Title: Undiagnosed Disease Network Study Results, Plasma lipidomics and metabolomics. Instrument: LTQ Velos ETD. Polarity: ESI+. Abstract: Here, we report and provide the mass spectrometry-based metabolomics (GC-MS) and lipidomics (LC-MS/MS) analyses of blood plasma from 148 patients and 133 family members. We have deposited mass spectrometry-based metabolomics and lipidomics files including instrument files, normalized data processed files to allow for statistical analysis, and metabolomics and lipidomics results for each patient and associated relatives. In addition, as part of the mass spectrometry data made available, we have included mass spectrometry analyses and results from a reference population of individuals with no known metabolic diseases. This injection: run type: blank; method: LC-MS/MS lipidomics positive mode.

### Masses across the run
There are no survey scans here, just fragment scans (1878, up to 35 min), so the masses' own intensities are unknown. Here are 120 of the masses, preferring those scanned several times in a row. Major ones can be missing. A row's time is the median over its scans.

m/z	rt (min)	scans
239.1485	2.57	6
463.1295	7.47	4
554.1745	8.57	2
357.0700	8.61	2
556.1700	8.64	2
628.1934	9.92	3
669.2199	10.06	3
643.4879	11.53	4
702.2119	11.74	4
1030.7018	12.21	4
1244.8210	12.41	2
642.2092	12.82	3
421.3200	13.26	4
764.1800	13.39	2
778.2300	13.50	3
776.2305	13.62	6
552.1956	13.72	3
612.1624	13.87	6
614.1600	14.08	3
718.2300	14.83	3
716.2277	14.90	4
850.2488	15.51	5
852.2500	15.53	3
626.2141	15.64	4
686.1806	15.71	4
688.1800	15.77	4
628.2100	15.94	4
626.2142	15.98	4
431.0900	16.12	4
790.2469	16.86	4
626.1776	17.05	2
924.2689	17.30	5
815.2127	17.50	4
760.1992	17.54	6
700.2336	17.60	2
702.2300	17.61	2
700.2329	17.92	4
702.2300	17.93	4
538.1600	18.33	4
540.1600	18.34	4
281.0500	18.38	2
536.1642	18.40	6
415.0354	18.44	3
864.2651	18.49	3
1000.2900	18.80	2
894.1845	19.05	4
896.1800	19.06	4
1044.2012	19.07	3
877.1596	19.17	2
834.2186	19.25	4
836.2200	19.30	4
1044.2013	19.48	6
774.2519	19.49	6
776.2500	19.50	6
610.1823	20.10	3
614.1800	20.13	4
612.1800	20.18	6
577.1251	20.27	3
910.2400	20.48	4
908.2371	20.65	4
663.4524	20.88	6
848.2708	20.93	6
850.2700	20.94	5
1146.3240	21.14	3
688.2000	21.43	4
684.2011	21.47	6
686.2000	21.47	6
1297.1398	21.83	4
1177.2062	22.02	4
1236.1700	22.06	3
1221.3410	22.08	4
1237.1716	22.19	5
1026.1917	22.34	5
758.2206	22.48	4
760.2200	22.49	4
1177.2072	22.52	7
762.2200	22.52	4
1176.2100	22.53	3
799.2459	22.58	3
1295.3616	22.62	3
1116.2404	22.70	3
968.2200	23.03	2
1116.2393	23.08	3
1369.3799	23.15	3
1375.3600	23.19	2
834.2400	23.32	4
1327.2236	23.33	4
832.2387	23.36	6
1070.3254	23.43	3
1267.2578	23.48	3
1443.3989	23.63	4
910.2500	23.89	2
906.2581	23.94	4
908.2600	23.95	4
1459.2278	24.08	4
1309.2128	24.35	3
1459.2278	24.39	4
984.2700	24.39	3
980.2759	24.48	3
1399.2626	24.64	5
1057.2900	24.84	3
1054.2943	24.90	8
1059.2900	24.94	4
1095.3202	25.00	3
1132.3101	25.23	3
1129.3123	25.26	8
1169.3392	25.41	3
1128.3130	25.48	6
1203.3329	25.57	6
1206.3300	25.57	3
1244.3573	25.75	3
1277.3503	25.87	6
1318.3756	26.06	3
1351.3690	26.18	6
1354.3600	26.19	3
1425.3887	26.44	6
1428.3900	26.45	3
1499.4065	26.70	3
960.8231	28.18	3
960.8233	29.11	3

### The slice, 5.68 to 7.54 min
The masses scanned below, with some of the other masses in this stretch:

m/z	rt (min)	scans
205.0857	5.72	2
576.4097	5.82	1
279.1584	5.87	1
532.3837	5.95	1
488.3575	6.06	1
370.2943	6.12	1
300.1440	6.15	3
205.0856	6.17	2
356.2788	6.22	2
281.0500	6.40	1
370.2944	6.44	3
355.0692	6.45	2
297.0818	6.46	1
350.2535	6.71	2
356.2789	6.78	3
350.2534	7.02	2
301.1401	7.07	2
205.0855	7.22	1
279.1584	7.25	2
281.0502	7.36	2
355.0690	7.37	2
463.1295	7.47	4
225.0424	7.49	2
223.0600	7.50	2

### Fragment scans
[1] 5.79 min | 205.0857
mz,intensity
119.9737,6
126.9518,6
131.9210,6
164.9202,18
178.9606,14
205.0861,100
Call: Reads as inorganic or metal-containing ion. A better scan would help confirm this.

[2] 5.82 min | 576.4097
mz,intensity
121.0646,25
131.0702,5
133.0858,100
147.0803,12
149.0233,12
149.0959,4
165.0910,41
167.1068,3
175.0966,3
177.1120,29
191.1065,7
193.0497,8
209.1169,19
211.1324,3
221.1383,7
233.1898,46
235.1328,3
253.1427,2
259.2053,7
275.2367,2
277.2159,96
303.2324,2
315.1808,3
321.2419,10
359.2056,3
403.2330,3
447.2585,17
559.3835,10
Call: Tentatively Anapoe-X-114, CC(C)(C)CC(C)(C)c1ccc(OCCOCCOCCOCCOCCOCCOCCOCCO)cc1 (C30H54O9, [M+NH4]+). Class: Benzene and substituted derivatives.
Peak assignments: 559.3835 C30H55O9+ loss of NH3; 447.2585 C22H39O9+ loss of C8H19N; 277.2159 C18H29O2+; 259.2053 C18H27O+; 233.1898 C16H25O+; 221.1383 C10H21O5+; 209.1169 C12H17O3+; 193.0497 C10H9O4+; 191.1065 C12H15O2+; 177.1120 C8H17O4+; 165.0910 C10H13O2+; 149.0959 C10H13O+; 149.0233 C8H5O3+; 147.0803 C10H11O+; 133.0858 C6H13O3+; 131.0702 C6H11O3+; 121.0646 C8H9O+
Candidates for C30H54O9 [M+NH4]+, with the chance of each: Anapoe-X-114, CC(C)(C)CC(C)(C)c1ccc(OCCOCCOCCOCCOCCOCCOCCOCCO)cc1 (0.61); not listed (0.39)

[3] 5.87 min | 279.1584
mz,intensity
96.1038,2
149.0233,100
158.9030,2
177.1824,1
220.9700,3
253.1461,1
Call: Likely formula C16H22O4 ([M+H]+, ion C16H23O4+). Class: Benzene and substituted derivatives.
Peak assignments: 149.0233 C8H5O3+ loss of C8H18O

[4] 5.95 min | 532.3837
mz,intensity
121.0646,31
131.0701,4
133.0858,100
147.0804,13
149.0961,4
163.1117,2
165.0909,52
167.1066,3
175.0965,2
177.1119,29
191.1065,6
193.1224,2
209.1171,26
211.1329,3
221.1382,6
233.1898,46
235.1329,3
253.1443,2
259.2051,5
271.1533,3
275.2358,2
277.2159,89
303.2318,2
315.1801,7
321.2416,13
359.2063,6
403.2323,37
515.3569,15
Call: Likely CC(C)(C)CC(C)(C)c1ccc(OCCOCCOCCOCCOCCOCCOCCO)cc1 (C28H50O8, [M+NH4]+). Class: Benzene and substituted derivatives.
Peak assignments: 515.3569 C28H51O8+ loss of NH3; 403.2323 C20H35O8+ loss of C8H19N; 359.2063 C18H31O7+ loss of C10H23NO; 315.1801 C16H27O6+; 277.2159 C18H29O2+; 259.2051 C18H27O+; 233.1898 C16H25O+; 209.1171 C12H17O3+; 191.1065 C12H15O2+; 165.0909 C10H13O2+; 147.0804 C10H11O+; 121.0646 C8H9O+
Candidates for C28H50O8 [M+NH4]+, with the chance of each: CC(C)(C)CC(C)(C)c1ccc(OCCOCCOCCOCCOCCOCCOCCO)cc1 (0.74); not listed (0.26)

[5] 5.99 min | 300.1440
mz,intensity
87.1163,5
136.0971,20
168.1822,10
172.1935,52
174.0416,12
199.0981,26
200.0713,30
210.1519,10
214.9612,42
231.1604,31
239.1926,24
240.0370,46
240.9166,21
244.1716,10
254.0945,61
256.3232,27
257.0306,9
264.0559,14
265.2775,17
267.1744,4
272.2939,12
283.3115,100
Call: Low-mass fragments fit 136.0971 C5H14NO3+, 87.1163 C6H15+.

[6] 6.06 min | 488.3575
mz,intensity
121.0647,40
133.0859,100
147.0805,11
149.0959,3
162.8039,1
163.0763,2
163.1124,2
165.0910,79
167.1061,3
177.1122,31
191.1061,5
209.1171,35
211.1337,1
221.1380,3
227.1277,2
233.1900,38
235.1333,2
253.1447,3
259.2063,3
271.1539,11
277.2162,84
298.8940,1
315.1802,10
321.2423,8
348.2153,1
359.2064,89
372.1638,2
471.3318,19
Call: Likely CC(C)(C)CC(C)(C)c1ccc(OCCOCCOCCOCCOCCOCCO)cc1 (C26H46O7, [M+NH4]+). Class: Benzene and substituted derivatives.
Peak assignments: 471.3318 C26H47O7+ loss of NH3; 359.2064 C18H31O7+ loss of C8H19N; 315.1802 C16H27O6+ loss of C10H23NO; 271.1539 C14H23O5+; 233.1900 C16H25O+; 209.1171 C12H17O3+; 191.1061 C12H15O2+; 165.0910 C10H13O2+; 147.0805 C10H11O+; 121.0647 C8H9O+
Candidates for C26H46O7 [M+NH4]+, with the chance of each: CC(C)(C)CC(C)(C)c1ccc(OCCOCCOCCOCCOCCOCCO)cc1 (0.73); not listed (0.27)

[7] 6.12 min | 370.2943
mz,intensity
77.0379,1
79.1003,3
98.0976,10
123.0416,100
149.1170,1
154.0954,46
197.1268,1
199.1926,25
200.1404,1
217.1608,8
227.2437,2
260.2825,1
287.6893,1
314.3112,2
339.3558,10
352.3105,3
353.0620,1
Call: Composition C21H40NO4+; not identified further. A better scan would help confirm this. Much of the strong signal is not assigned to this ion.

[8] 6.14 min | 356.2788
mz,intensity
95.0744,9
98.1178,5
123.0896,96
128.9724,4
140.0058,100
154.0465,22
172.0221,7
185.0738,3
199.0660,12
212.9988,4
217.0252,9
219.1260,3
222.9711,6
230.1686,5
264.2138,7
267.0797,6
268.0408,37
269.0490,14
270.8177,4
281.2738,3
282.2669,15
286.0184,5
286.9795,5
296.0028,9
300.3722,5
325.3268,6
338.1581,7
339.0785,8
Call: Best ion formula, uncertain: C20H38NO4+. A better scan would help confirm this. Much of the strong signal is not assigned to this ion.

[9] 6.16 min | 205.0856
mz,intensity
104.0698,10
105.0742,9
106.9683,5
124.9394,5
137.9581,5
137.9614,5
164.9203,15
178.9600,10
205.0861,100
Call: Composition C12H13O3+; not identified further. A better scan would help confirm this.

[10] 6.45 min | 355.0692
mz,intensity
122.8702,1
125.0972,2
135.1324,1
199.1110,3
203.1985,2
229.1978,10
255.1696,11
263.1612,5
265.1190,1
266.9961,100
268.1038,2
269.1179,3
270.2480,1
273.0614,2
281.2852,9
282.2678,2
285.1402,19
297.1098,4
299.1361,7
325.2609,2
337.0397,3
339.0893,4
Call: Reads as siloxane background ion. A better scan would help confirm this.

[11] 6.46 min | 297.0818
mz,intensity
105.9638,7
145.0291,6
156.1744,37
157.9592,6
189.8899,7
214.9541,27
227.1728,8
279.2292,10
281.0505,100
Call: Reads as siloxane background ion.

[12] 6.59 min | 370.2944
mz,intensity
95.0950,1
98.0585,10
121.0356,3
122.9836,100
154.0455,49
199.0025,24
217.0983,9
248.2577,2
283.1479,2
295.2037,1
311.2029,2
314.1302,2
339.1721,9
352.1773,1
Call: Best ion formula, uncertain: C21H40NO4+. A better scan would help confirm this. Much of the strong signal is not assigned to this ion.

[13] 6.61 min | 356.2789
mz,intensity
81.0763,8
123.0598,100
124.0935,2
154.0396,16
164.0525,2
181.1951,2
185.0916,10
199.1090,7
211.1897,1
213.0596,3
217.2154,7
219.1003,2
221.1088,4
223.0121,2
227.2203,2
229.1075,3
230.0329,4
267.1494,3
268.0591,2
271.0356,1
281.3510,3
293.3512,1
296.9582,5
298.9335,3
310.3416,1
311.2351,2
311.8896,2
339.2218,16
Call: Best ion formula, uncertain: C20H38NO4+. A better scan would help confirm this. Much of the strong signal is not assigned to this ion.

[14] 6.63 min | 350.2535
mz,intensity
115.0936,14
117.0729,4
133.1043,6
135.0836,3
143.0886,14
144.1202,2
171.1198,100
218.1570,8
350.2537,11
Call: Ranked ion formulas (unconfirmed): C18H40NOS2+, score 0.13.

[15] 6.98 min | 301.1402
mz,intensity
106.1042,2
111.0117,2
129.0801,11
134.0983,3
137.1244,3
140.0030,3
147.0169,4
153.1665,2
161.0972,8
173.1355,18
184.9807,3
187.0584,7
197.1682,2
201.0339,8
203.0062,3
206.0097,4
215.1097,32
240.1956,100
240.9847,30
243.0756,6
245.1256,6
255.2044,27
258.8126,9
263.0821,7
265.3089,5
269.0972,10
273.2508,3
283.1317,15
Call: Best ion formula, uncertain: C16H22NaO4+. A better scan would help confirm this.

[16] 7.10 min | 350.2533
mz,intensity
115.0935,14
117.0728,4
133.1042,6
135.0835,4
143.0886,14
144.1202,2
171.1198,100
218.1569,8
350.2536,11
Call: Ranked ion formulas (unconfirmed): C18H40NOS2+, score 0.11.

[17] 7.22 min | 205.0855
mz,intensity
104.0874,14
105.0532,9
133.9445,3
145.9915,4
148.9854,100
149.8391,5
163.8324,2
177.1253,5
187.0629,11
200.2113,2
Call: Best ion formula, uncertain: C12H13O3+. A better scan would help confirm this. Much of the strong signal is not assigned to this ion.

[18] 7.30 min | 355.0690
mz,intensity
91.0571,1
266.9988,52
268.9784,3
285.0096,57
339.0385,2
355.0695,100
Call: Reads as siloxane background ion.

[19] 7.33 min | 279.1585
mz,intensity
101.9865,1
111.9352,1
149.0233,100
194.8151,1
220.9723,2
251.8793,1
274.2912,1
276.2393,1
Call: Likely formula C16H22O4 ([M+H]+, ion C16H23O4+). Class: Benzene and substituted derivatives.
Peak assignments: 149.0233 C8H5O3+ loss of C8H18O
Candidates for C16H22O4 [M+H]+, with the chance of each: Diisobutyl phthalate, CC(C)COC(=O)c1ccccc1C(=O)OCC(C)C (0.22); Octyl hydrogen phthalate, CCCCCCCCOC(=O)c1ccccc1C(=O)O (0.07); Dibutyl phthalate, CCCCOC(=O)c1ccccc1C(=O)OCCCC (0.06); not listed (0.65)

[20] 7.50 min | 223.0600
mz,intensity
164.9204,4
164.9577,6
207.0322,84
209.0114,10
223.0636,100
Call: Reads as siloxane background ion.

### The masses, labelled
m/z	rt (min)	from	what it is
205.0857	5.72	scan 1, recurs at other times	probably an inorganic or metal-containing ion (perhaps background, or a peak's tail)
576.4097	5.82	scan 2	tentatively Anapoe-X-114, C30H54O9 [M+NH4]+, usually a lab contaminant
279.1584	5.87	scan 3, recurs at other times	probably C16H22O4 [M+H]+ (perhaps background, or a peak's tail)
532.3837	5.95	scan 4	likely CC(C)(C)CC(C)(C)c1ccc(OCCOCCOCCOCCOCCOCCOCCO)cc1, C28H50O8 [M+NH4]+, usually a lab contaminant
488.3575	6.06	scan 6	likely CC(C)(C)CC(C)(C)c1ccc(OCCOCCOCCOCCOCCOCCO)cc1, C26H46O7 [M+NH4]+, usually a lab contaminant
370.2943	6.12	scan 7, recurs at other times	probably C21H40NO4+ (the spectrum may be mixed) (perhaps background, or a peak's tail)
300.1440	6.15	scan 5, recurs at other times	unknown (perhaps background, or a peak's tail)
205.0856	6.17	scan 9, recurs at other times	probably C12H13O3+ (perhaps background, or a peak's tail)
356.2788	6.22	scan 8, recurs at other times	tentatively C20H38NO4+ (the spectrum may be mixed) (perhaps background, or a peak's tail)
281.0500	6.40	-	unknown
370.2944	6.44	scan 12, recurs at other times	tentatively C21H40NO4+ (the spectrum may be mixed) (perhaps background, or a peak's tail)
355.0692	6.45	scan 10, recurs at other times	probably a siloxane background ion (perhaps background, or a peak's tail)
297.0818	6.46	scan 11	probably a siloxane background ion
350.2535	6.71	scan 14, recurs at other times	unknown (perhaps background, or a peak's tail)
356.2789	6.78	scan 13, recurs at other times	tentatively C20H38NO4+ (the spectrum may be mixed) (perhaps background, or a peak's tail)
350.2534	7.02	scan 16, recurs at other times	unknown (perhaps background, or a peak's tail)
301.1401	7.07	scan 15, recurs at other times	tentatively C16H22NaO4+ (perhaps background, or a peak's tail)
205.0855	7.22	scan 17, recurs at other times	tentatively C12H13O3+ (the spectrum may be mixed) (perhaps background, or a peak's tail)
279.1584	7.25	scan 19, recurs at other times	probably C16H22O4 [M+H]+ (perhaps background, or a peak's tail)
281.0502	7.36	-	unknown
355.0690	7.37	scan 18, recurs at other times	probably a siloxane background ion (perhaps background, or a peak's tail)
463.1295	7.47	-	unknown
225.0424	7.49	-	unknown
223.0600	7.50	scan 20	probably a siloxane background ion